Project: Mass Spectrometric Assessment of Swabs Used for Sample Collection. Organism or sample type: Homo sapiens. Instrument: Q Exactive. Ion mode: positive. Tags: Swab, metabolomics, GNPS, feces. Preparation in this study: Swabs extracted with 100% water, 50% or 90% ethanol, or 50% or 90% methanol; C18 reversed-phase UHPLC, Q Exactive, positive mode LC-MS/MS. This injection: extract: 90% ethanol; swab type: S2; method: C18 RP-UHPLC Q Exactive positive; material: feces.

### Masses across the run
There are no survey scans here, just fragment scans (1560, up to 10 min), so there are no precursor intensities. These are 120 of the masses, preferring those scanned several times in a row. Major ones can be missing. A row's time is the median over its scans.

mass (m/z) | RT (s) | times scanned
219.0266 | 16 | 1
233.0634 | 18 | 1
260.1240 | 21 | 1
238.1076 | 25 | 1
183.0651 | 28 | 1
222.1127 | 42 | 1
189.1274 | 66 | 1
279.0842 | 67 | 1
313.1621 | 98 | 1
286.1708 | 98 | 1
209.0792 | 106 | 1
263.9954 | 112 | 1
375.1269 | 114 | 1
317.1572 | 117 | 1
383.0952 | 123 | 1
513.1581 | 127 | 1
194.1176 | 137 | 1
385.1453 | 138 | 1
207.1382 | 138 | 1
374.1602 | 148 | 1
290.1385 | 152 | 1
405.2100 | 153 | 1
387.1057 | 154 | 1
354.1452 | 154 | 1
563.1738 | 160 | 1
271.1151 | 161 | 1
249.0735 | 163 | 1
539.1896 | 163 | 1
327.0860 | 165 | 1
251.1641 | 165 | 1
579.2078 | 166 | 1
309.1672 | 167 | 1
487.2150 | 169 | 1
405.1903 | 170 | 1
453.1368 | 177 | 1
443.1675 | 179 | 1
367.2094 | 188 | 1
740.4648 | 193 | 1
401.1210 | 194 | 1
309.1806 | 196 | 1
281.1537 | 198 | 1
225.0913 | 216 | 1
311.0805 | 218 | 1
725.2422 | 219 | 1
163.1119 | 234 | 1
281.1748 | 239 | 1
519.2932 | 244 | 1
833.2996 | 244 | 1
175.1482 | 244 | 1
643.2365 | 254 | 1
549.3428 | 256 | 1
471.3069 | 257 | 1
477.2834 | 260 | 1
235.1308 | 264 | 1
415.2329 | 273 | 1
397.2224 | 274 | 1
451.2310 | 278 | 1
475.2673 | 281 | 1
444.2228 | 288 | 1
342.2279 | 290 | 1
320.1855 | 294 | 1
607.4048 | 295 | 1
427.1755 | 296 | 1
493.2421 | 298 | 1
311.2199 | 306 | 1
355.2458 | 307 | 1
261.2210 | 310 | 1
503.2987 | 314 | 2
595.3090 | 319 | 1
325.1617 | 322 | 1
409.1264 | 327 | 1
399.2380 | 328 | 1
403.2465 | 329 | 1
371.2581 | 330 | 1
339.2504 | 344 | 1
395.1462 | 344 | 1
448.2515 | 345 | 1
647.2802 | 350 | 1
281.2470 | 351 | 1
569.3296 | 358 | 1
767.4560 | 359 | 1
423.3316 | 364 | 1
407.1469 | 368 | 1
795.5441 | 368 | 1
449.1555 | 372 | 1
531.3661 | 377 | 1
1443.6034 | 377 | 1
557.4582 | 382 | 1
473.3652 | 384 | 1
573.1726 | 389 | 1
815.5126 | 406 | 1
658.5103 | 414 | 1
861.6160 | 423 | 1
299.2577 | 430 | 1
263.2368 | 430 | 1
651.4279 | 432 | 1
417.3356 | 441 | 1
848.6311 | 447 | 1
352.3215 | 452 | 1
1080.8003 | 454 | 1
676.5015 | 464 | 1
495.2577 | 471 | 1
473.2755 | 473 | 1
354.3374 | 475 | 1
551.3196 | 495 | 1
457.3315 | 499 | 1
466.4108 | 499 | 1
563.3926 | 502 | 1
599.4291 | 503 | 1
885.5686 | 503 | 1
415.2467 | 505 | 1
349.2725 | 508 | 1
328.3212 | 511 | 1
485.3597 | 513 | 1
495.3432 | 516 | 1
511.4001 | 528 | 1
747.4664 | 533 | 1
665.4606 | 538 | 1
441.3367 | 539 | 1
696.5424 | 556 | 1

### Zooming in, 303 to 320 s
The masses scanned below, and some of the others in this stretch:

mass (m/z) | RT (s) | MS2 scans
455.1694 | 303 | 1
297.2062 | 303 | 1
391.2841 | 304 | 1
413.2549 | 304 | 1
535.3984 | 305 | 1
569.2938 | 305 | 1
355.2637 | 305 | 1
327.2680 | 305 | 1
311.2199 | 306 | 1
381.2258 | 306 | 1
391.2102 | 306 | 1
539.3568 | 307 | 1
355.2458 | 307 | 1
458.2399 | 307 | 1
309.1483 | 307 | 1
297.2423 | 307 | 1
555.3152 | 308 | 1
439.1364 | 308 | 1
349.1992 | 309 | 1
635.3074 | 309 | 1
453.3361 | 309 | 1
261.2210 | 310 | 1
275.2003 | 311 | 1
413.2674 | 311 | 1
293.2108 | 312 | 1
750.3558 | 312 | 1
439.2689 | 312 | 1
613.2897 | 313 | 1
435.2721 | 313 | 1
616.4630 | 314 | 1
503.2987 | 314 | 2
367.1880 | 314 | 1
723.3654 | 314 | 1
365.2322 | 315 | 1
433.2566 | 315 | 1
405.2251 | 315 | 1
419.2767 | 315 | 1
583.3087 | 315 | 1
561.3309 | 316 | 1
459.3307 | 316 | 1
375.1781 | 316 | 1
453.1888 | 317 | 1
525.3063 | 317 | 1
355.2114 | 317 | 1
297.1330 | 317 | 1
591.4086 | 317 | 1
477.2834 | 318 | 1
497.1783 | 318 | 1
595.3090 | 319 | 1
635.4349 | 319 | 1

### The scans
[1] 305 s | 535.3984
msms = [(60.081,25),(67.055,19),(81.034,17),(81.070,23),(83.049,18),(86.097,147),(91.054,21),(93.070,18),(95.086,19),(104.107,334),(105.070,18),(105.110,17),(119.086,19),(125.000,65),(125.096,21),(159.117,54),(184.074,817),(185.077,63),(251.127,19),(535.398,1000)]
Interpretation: By mass alone: 159.117 C12H15+, 104.107 C5H14NO+, 86.097 C5H12N+. Commonly read as 104.107 (choline), though other structures fit.

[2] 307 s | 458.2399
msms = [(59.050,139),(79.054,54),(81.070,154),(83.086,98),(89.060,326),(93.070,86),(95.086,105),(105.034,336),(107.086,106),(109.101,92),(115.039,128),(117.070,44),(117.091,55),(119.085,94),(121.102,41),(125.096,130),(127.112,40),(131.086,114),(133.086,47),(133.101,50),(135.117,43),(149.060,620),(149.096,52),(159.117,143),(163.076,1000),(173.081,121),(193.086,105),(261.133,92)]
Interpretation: Ion C22H36NO9+, likely [M+NH4]+ of C22H32O9; structure open.
Assigned peaks:
  m/z 59.050 C3H7O+
  m/z 79.054 C6H7+
  m/z 81.070 C6H9+
  m/z 83.086 C6H11+
  m/z 89.060 C4H9O2+
  m/z 93.070 C7H9+
  m/z 95.086 C7H11+
  m/z 105.034 C7H5O+
  m/z 107.086 C8H11+
  m/z 109.101 C8H13+
  m/z 115.039 C5H7O3+
  m/z 117.070 C9H9+
  m/z 117.091 C6H13O2+
  m/z 119.085 C9H11+
  m/z 121.102 C9H13+
  m/z 125.096 C8H13O+
  m/z 131.086 C10H11+
  m/z 133.086 C6H13O3+
  m/z 133.101 C10H13+
  m/z 135.117 C10H15+
  m/z 149.060 C9H9O2+
  m/z 149.096 C10H13O+
  m/z 159.117 C12H15+
  m/z 163.076 C10H11O2+
  m/z 173.081 C8H13O4+
  m/z 193.086 C11H13O3+
  m/z 261.133 C12H21O6+ (loss of C10H15NO3)

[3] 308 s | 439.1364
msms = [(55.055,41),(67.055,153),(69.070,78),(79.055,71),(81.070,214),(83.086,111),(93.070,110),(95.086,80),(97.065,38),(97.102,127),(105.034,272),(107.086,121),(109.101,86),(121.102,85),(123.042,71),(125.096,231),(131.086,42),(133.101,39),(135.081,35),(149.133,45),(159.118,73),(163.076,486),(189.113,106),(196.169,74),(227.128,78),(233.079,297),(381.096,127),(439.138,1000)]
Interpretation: Ion C22H24NaO8+, likely [M+Na]+ of C22H24O8; structure open.
Assigned peaks:
  m/z 55.055 C4H7+
  m/z 67.055 C5H7+
  m/z 69.070 C5H9+
  m/z 79.055 C6H7+
  m/z 81.070 C6H9+
  m/z 83.086 C6H11+
  m/z 93.070 C7H9+
  m/z 95.086 C7H11+
  m/z 97.065 C6H9O+
  m/z 97.102 C7H13+
  m/z 105.034 C7H5O+
  m/z 107.086 C8H11+
  m/z 109.101 C8H13+
  m/z 121.102 C9H13+
  m/z 123.042 C5H8NaO2+
  m/z 125.096 C8H13O+
  m/z 131.086 C10H11+
  m/z 133.101 C10H13+
  m/z 135.081 C9H11O+
  m/z 149.133 C11H17+
  m/z 159.118 C12H15+
  m/z 163.076 C10H11O2+
  m/z 189.113 C9H17O4+
  m/z 227.128 C12H19O4+
  m/z 233.079 C11H14NaO4+
  m/z 439.138 precursor

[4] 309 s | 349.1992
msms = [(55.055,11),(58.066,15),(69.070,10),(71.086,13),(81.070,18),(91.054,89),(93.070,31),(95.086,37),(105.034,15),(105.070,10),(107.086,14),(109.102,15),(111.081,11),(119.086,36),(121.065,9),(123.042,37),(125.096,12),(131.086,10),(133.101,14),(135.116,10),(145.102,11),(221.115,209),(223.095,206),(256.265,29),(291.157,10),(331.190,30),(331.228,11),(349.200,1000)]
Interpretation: Ion C18H30NaO5+, likely [M+Na]+ of C18H30O5; structure open.
Assigned peaks:
  m/z 55.055 C4H7+
  m/z 69.070 C5H9+
  m/z 71.086 C5H11+
  m/z 81.070 C6H9+
  m/z 91.054 C7H7+
  m/z 93.070 C7H9+
  m/z 95.086 C7H11+
  m/z 105.034 C7H5O+
  m/z 105.070 C8H9+
  m/z 107.086 C8H11+
  m/z 109.102 C8H13+
  m/z 111.081 C7H11O+
  m/z 119.086 C9H11+
  m/z 121.065 C8H9O+
  m/z 123.042 C5H8NaO2+
  m/z 125.096 C8H13O+
  m/z 131.086 C10H11+
  m/z 133.101 C10H13+
  m/z 135.116 C10H15+
  m/z 145.102 C11H13+
  m/z 221.115 C11H18NaO3+ (loss of C7H12O2)
  m/z 223.095 C10H16NaO4+ (loss of C8H14O)
  m/z 291.157 C15H24NaO4+ (loss of C3H6O)
  m/z 331.190 C18H28NaO4+ (loss of H2O)
  m/z 349.200 precursor

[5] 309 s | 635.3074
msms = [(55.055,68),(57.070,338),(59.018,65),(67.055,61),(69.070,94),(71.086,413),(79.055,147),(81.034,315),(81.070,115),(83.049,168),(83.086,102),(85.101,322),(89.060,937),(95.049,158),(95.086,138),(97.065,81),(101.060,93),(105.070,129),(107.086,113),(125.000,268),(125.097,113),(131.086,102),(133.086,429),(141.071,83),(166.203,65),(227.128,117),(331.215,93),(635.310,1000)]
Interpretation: Ranked ion formulas (unconfirmed): C33H47O12+ 0.61. Top candidate: [M+H]+ of C33H46O12. Under C33H47O12+: peaks explained: 227.128 C12H19O4+, 141.071 C11H9+, 133.086 C6H13O3+, 131.086 C10H11+, 125.097 C8H13O+, 107.086 C8H11+, 105.070 C8H9+, 101.060 C5H9O2+, 97.065 C6H9O+, 95.086 C7H11+, 95.049 C6H7O+, 89.060 C4H9O2+, 85.101 C6H13+, 83.086 C6H11+, 83.049 C5H7O+, 81.070 C6H9+, 81.034 C5H5O+, 79.055 C6H7+, 71.086 C5H11+, 69.070 C5H9+, 67.055 C5H7+, 57.070 C4H9+, 55.055 C4H7+.

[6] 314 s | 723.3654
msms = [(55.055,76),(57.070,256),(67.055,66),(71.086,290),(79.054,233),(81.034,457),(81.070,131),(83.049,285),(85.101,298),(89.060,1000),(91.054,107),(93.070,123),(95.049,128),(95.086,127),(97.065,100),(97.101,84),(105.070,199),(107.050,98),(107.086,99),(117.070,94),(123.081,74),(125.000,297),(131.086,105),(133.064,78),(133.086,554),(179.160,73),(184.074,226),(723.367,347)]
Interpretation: By mass alone: 133.086 C6H13O3+, 131.086 C10H11+, 123.081 C8H11O+, 117.070 C9H9+, 107.086 C8H11+, 107.050 C7H7O+, 105.070 C8H9+, 97.101 C7H13+, 97.065 C6H9O+, 95.086 C7H11+, 95.049 C6H7O+, 93.070 C7H9+, 91.054 C7H7+, 89.060 C4H9O2+, 85.101 C6H13+, 83.049 C5H7O+, 81.070 C6H9+, 81.034 C5H5O+, 79.054 C6H7+, 71.086 C5H11+, 67.055 C5H7+, 57.070 C4H9+, 55.055 C4H7+. Commonly read as 133.086 (polyethylene glycol unit), 89.060 (polyethylene glycol unit), though other structures fit. Ranked ion formulas (unconfirmed): C41H56O9P+ 0.23.

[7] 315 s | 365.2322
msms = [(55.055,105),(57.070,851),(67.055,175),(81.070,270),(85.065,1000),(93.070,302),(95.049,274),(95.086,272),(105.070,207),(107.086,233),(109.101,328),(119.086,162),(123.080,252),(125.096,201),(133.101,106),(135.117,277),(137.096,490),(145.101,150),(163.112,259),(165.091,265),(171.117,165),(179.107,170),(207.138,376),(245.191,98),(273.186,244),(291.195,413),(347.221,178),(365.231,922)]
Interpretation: Ion C21H33O5+, likely [M+H]+ of C21H32O5; structure open. This scan alone may not settle the call.
Chance of each structure for C21H32O5 [M+H]+:
  Pteridic acid A, CCC1C=CC2(OC1C)OC(C(C)C=CC=CC(=O)O)C(C)C(O)C2C: 0.13
  Galbonolide B, C=C1C=C(C)C(CC)OC(=O)C(C)C(=O)C(O)(CO)CC(C)=CC(C)C1: 0.11
  Mycinamicin IV aglycone, CCC1OC(=O)C=CC(C)C(O)C(C)CC(C)C(=O)C=CC=CC1CO: 0.10
  not listed: 0.66
Assigned peaks:
  m/z 55.055 C4H7+
  m/z 57.070 C4H9+
  m/z 67.055 C5H7+
  m/z 81.070 C6H9+
  m/z 85.065 C5H9O+
  m/z 93.070 C7H9+
  m/z 95.049 C6H7O+
  m/z 95.086 C7H11+
  m/z 105.070 C8H9+
  m/z 107.086 C8H11+
  m/z 109.101 C8H13+
  m/z 119.086 C9H11+
  m/z 123.080 C8H11O+
  m/z 125.096 C8H13O+
  m/z 133.101 C10H13+
  m/z 135.117 C10H15+
  m/z 137.096 C9H13O+
  m/z 145.101 C11H13+
  m/z 163.112 C11H15O+
  m/z 165.091 C10H13O2+
  m/z 171.117 C13H15+ (loss of C8H18O5)
  m/z 179.107 C11H15O2+ (loss of C10H18O3)
  m/z 207.138 C13H19O2+ (loss of C8H14O3)
  m/z 245.191 C17H25O+ (loss of C4H8O4)
  m/z 273.186 C18H25O2+ (loss of C3H8O3)
  m/z 291.195 C18H27O3+ (loss of C3H6O2)
  m/z 347.221 C21H31O4+ (loss of H2O)
  m/z 365.231 precursor

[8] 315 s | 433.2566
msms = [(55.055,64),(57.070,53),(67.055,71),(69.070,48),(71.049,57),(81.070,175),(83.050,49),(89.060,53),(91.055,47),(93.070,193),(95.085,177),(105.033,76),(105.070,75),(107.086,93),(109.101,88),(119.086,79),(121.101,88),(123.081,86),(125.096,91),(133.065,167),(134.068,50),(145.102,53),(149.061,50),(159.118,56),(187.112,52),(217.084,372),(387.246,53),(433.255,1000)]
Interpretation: By mass alone: 159.118 C12H15+, 145.102 C11H13+, 125.096 C8H13O+, 123.081 C8H11O+, 121.101 C9H13+, 119.086 C9H11+, 109.101 C8H13+, 107.086 C8H11+, 105.070 C8H9+, 95.085 C7H11+, 93.070 C7H9+, 91.055 C7H7+, 89.060 C4H9O2+, 83.050 C5H7O+, 81.070 C6H9+, 71.049 C4H7O+, 69.070 C5H9+, 67.055 C5H7+, 57.070 C4H9+, 55.055 C4H7+. Ranked ion formulas (unconfirmed): C23H38NaO6+ 0.15. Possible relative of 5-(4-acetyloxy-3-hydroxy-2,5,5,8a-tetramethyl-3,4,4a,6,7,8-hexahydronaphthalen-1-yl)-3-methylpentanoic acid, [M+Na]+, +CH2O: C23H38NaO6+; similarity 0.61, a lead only.

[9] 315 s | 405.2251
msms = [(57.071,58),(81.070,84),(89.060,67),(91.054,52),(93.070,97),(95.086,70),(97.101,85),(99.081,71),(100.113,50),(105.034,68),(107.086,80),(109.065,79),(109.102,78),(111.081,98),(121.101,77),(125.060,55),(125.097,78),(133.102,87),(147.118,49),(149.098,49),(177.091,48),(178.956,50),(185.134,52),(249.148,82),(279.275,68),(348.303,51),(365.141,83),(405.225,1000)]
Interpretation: Ion C21H34NaO6+, likely [M+Na]+ of C21H34O6; structure open.
Assigned peaks:
  m/z 57.071 C4H9+
  m/z 81.070 C6H9+
  m/z 91.054 C7H7+
  m/z 93.070 C7H9+
  m/z 95.086 C7H11+
  m/z 97.101 C7H13+
  m/z 99.081 C6H11O+
  m/z 105.034 C7H5O+
  m/z 107.086 C8H11+
  m/z 109.065 C7H9O+
  m/z 109.102 C8H13+
  m/z 111.081 C7H11O+
  m/z 121.101 C9H13+
  m/z 125.060 C7H9O2+
  m/z 125.097 C8H13O+
  m/z 133.102 C10H13+
  m/z 147.118 C11H15+
  m/z 177.091 C11H13O2+
  m/z 249.148 C13H22NaO3+ (loss of C8H12O3)
  m/z 405.225 precursor

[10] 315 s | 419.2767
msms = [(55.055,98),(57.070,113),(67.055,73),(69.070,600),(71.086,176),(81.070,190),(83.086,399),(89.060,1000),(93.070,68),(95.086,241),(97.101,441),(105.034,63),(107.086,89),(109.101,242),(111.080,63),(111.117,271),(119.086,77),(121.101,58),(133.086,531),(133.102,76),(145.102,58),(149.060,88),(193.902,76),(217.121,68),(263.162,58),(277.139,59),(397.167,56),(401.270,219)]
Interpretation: By mass alone: 145.102 C11H13+, 133.102 C10H13+, 133.086 C6H13O3+, 121.101 C9H13+, 119.086 C9H11+, 111.117 C8H15+, 111.080 C7H11O+, 109.101 C8H13+, 107.086 C8H11+, 97.101 C7H13+, 95.086 C7H11+, 93.070 C7H9+, 89.060 C4H9O2+, 83.086 C6H11+, 81.070 C6H9+, 71.086 C5H11+, 69.070 C5H9+, 67.055 C5H7+, 57.070 C4H9+, 55.055 C4H7+. Commonly read as 133.086 (polyethylene glycol unit), 89.060 (polyethylene glycol unit), though other structures fit. Ranked ion formulas (unconfirmed): C23H40NaO5+ 0.11.

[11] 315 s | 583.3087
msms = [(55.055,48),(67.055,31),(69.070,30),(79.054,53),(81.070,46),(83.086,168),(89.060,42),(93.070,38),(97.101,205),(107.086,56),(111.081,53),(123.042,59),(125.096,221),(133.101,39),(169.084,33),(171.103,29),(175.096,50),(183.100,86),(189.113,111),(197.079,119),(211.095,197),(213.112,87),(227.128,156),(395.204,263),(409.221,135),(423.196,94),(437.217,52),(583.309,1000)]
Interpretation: Tentative composition C28H48NaO11+.
Assigned peaks:
  m/z 55.055 C4H7+
  m/z 67.055 C5H7+
  m/z 69.070 C5H9+
  m/z 79.054 C6H7+
  m/z 81.070 C6H9+
  m/z 83.086 C6H11+
  m/z 89.060 C4H9O2+
  m/z 93.070 C7H9+
  m/z 97.101 C7H13+
  m/z 107.086 C8H11+
  m/z 111.081 C7H11O+
  m/z 123.042 C5H8NaO2+
  m/z 125.096 C8H13O+
  m/z 133.101 C10H13+
  m/z 169.084 C7H14NaO3+
  m/z 171.103 C9H15O3+
  m/z 175.096 C8H15O4+
  m/z 183.100 C8H16NaO3+
  m/z 189.113 C9H17O4+
  m/z 197.079 C8H14NaO4+
  m/z 211.095 C9H16NaO4+
  m/z 213.112 C11H17O4+
  m/z 227.128 C12H19O4+
  m/z 395.204 C19H32NaO7+ (loss of C9H16O4)
  m/z 409.221 C20H34NaO7+ (loss of C8H14O4)
  m/z 437.217 C21H34NaO8+ (loss of C7H14O3)
  m/z 583.309 precursor

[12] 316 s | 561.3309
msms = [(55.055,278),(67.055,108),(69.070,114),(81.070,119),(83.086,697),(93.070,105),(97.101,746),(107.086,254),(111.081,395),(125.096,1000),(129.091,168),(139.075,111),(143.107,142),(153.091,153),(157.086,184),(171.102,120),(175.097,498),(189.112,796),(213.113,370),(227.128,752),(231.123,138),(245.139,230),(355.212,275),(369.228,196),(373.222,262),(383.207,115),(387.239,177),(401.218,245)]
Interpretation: Tentative composition C28H49O11+.
Assigned peaks:
  m/z 55.055 C4H7+
  m/z 67.055 C5H7+
  m/z 69.070 C5H9+
  m/z 81.070 C6H9+
  m/z 83.086 C6H11+
  m/z 93.070 C7H9+
  m/z 97.101 C7H13+
  m/z 107.086 C8H11+
  m/z 111.081 C7H11O+
  m/z 125.096 C8H13O+
  m/z 129.091 C7H13O2+
  m/z 139.075 C8H11O2+
  m/z 143.107 C8H15O2+
  m/z 153.091 C9H13O2+
  m/z 157.086 C8H13O3+
  m/z 171.102 C9H15O3+
  m/z 175.097 C8H15O4+
  m/z 189.112 C9H17O4+
  m/z 213.113 C11H17O4+
  m/z 227.128 C12H19O4+
  m/z 231.123 C11H19O5+
  m/z 245.139 C12H21O5+
  m/z 355.212 C19H31O6+
  m/z 369.228 C20H33O6+ (loss of C8H16O5)
  m/z 373.222 C19H33O7+ (loss of C9H16O4)
  m/z 383.207 C20H31O7+ (loss of C8H18O4)
  m/z 387.239 C20H35O7+ (loss of C8H14O4)
  m/z 401.218 C20H33O8+ (loss of C8H16O3)

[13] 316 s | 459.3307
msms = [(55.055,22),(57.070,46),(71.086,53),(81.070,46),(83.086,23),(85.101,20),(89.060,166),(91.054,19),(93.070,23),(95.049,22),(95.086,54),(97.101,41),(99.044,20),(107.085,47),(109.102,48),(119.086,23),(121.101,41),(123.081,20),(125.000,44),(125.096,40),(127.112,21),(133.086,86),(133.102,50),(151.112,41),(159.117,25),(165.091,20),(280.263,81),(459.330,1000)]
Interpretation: By mass alone: 159.117 C12H15+, 151.112 C10H15O+, 133.102 C10H13+, 125.096 C8H13O+, 123.081 C8H11O+, 121.101 C9H13+, 119.086 C9H11+, 109.102 C8H13+, 107.085 C8H11+, 99.044 C5H7O2+, 97.101 C7H13+, 95.086 C7H11+, 95.049 C6H7O+, 93.070 C7H9+, 91.054 C7H7+, 89.060 C4H9O2+, 85.101 C6H13+, 83.086 C6H11+, 81.070 C6H9+, 71.086 C5H11+, 57.070 C4H9+, 55.055 C4H7+. Commonly read as 89.060 (polyethylene glycol unit), though other structures fit.

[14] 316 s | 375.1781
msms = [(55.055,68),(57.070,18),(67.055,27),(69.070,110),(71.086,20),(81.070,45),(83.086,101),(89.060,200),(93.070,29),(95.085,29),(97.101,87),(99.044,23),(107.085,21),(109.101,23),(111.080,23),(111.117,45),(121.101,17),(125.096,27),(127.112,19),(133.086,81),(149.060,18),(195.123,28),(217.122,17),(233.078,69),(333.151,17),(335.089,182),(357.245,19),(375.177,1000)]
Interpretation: By mass alone: 121.101 C9H13+, 111.117 C8H15+, 109.101 C8H13+, 107.085 C8H11+, 97.101 C7H13+, 95.085 C7H11+, 93.070 C7H9+, 89.060 C4H9O2+, 83.086 C6H11+, 81.070 C6H9+, 71.086 C5H11+, 69.070 C5H9+, 67.055 C5H7+, 57.070 C4H9+, 55.055 C4H7+. Commonly read as 89.060 (polyethylene glycol unit), though other structures fit.

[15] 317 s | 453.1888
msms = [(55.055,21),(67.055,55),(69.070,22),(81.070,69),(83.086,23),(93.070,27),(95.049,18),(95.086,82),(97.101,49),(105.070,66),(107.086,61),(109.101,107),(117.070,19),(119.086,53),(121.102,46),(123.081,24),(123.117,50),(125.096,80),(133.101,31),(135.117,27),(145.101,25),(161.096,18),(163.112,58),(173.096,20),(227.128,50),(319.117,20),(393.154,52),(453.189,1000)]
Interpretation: By mass alone: 163.112 C11H15O+, 145.101 C11H13+, 135.117 C10H15+, 133.101 C10H13+, 125.096 C8H13O+, 123.117 C9H15+, 123.081 C8H11O+, 121.102 C9H13+, 119.086 C9H11+, 117.070 C9H9+, 109.101 C8H13+, 107.086 C8H11+, 105.070 C8H9+, 97.101 C7H13+, 95.086 C7H11+, 95.049 C6H7O+, 93.070 C7H9+, 83.086 C6H11+, 81.070 C6H9+, 69.070 C5H9+, 67.055 C5H7+, 55.055 C4H7+. Ranked ion formulas (unconfirmed): C24H30NaO7+ 0.17; C26H29O7+ 0.17. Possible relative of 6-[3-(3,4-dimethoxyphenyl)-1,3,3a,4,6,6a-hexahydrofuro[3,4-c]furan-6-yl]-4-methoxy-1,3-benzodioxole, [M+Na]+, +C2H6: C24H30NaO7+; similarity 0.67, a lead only.

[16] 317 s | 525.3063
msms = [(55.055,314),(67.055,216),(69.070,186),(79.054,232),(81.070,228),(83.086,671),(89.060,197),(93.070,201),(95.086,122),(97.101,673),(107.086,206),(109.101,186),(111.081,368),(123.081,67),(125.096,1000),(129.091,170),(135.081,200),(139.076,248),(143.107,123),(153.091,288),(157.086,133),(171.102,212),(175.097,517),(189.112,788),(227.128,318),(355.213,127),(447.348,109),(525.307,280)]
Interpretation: Ranked ion formulas (unconfirmed): C28H45O9+ 0.83. Under C28H45O9+: assigned product ions: 355.213 C19H31O6+, 227.128 C12H19O4+, 189.112 C9H17O4+, 175.097 C8H15O4+, 171.102 C9H15O3+, 157.086 C8H13O3+, 153.091 C9H13O2+, 143.107 C8H15O2+, 139.076 C8H11O2+, 135.081 C9H11O+, 129.091 C7H13O2+, 125.096 C8H13O+, 123.081 C8H11O+, 111.081 C7H11O+, 109.101 C8H13+, 107.086 C8H11+, 97.101 C7H13+, 95.086 C7H11+, 93.070 C7H9+, 89.060 C4H9O2+, 83.086 C6H11+, 81.070 C6H9+, 79.054 C6H7+, 69.070 C5H9+, 67.055 C5H7+, 55.055 C4H7+.

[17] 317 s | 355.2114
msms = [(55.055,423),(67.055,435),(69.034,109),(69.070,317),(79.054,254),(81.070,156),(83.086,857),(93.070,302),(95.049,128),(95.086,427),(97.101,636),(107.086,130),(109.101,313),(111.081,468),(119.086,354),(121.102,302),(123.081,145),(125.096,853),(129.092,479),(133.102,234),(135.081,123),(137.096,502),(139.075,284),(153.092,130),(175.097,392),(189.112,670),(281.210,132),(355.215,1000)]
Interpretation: Neutral losses: C2H2O3 to 281.210. Ranked ion formulas (unconfirmed): C19H31O6+ 0.87. Under C19H31O6+: fragments: 281.210 C17H29O3+, 189.112 C9H17O4+, 175.097 C8H15O4+, 153.092 C9H13O2+, 139.075 C8H11O2+, 137.096 C9H13O+, 135.081 C9H11O+, 133.102 C10H13+, 129.092 C7H13O2+, 125.096 C8H13O+, 123.081 C8H11O+, 121.102 C9H13+, 119.086 C9H11+, 111.081 C7H11O+, 109.101 C8H13+, 107.086 C8H11+, 97.101 C7H13+, 95.086 C7H11+, 95.049 C6H7O+, 93.070 C7H9+, 83.086 C6H11+, 81.070 C6H9+, 79.054 C6H7+, 69.070 C5H9+, 69.034 C4H5O+, 67.055 C5H7+, 55.055 C4H7+.

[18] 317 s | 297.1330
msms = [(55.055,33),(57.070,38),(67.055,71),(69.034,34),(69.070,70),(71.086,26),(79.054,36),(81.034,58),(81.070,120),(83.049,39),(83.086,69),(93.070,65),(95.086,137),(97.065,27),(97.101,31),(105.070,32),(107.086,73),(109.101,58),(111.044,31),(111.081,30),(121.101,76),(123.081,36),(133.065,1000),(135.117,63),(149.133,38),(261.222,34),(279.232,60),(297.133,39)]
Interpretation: Ion C15H21O6+, likely [M+H]+ of C15H20O6; structure open.
Assigned peaks:
  m/z 67.055 C5H7+
  m/z 69.070 C5H9+
  m/z 81.034 C5H5O+
  m/z 81.070 C6H9+
  m/z 83.086 C6H11+
  m/z 93.070 C7H9+
  m/z 95.086 C7H11+
  m/z 107.086 C8H11+ (loss of C7H10O6)
  m/z 109.101 C8H13+ (loss of C7H8O6)
  m/z 121.101 C9H13+ (loss of C6H8O6)
  m/z 133.065 C9H9O+ (loss of C6H12O5)
  m/z 135.117 C10H15+ (loss of C5H6O6)
  m/z 297.133 precursor

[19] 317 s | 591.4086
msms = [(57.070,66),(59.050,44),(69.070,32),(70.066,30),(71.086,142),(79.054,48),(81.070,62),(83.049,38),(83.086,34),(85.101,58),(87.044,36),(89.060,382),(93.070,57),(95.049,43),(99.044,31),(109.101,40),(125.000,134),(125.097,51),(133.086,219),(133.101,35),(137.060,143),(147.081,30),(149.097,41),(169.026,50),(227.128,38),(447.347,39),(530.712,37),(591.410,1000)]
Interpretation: [M+Na]+ of C29H60O10; a weak lead is CCCCCCCCCCCOCCOCCOCCOCCOCCOCCOCCOCCOCCO or something close to it. This ion alone may not settle the call.
Assigned peaks:
  m/z 57.070 C4H9+
  m/z 59.050 C3H7O+
  m/z 69.070 C5H9+
  m/z 71.086 C5H11+
  m/z 79.054 C6H7+
  m/z 81.070 C6H9+
  m/z 83.049 C5H7O+
  m/z 83.086 C6H11+
  m/z 85.101 C6H13+
  m/z 87.044 C4H7O2+
  m/z 89.060 C4H9O2+
  m/z 93.070 C7H9+
  m/z 95.049 C6H7O+
  m/z 99.044 C5H7O2+
  m/z 109.101 C8H13+
  m/z 125.097 C8H13O+
  m/z 133.086 C6H13O3+
  m/z 133.101 C10H13+
  m/z 137.060 C8H9O2+
  m/z 147.081 C10H11O+
  m/z 149.097 C10H13O+
  m/z 227.128 C12H19O4+
  m/z 591.410 precursor

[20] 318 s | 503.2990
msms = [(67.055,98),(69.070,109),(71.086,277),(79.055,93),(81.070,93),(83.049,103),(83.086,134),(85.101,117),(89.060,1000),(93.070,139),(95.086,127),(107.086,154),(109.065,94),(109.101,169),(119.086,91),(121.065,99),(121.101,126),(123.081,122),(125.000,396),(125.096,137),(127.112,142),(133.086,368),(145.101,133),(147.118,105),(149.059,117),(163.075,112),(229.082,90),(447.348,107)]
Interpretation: By mass alone: 147.118 C11H15+, 145.101 C11H13+, 133.086 C6H13O3+, 127.112 C8H15O+, 123.081 C8H11O+, 121.101 C9H13+, 121.065 C8H9O+, 119.086 C9H11+, 109.101 C8H13+, 109.065 C7H9O+, 107.086 C8H11+, 95.086 C7H11+, 93.070 C7H9+, 89.060 C4H9O2+, 85.101 C6H13+, 83.086 C6H11+, 83.049 C5H7O+, 81.070 C6H9+, 79.055 C6H7+, 71.086 C5H11+, 69.070 C5H9+, 67.055 C5H7+. Commonly read as 133.086 (polyethylene glycol unit), 89.060 (polyethylene glycol unit), though other structures fit. Ranked ion formulas (unconfirmed): C27H44NaO7+ 0.09.

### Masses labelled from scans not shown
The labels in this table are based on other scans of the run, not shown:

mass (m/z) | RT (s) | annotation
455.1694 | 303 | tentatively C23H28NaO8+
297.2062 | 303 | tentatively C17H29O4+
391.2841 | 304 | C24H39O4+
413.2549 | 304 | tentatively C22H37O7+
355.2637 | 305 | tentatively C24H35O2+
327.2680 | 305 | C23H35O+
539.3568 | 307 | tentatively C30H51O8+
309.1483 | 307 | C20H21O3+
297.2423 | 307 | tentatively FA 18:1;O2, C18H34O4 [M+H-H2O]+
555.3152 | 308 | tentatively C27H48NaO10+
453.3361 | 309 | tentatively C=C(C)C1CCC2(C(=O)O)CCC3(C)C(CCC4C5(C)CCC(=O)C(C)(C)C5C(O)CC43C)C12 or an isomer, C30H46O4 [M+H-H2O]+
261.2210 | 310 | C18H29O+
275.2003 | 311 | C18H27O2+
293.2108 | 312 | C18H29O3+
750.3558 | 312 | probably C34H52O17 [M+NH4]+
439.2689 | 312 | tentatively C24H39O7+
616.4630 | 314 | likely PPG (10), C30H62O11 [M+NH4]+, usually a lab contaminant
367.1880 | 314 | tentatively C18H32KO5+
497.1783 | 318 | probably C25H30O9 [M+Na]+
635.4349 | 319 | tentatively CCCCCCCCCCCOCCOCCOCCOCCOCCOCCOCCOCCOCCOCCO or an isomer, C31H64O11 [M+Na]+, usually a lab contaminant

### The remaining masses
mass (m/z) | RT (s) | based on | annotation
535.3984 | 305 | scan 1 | unknown
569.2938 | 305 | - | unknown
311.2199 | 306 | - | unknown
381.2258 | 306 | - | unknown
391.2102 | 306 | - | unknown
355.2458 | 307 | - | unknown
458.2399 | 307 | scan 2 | probably C22H32O9 [M+NH4]+
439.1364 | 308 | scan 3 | probably C22H24O8 [M+Na]+
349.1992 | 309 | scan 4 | probably C18H30O5 [M+Na]+
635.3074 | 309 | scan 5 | unknown
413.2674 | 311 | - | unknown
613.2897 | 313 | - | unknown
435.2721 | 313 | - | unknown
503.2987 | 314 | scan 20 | unknown
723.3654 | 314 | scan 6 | unknown
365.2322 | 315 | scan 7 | probably C21H32O5 [M+H]+
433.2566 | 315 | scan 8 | unknown
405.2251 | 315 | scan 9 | probably C21H34O6 [M+Na]+
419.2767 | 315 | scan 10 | unknown
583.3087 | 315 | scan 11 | tentatively C28H48NaO11+
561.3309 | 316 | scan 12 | tentatively C28H49O11+
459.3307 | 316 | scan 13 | unknown
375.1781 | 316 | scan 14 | unknown
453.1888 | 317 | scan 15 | unknown
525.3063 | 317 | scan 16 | unknown
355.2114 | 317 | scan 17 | unknown
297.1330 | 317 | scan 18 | probably C15H20O6 [M+H]+
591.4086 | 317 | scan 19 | tentatively CCCCCCCCCCCOCCOCCOCCOCCOCCOCCOCCOCCOCCO or an isomer, C29H60O10 [M+Na]+, usually a lab contaminant
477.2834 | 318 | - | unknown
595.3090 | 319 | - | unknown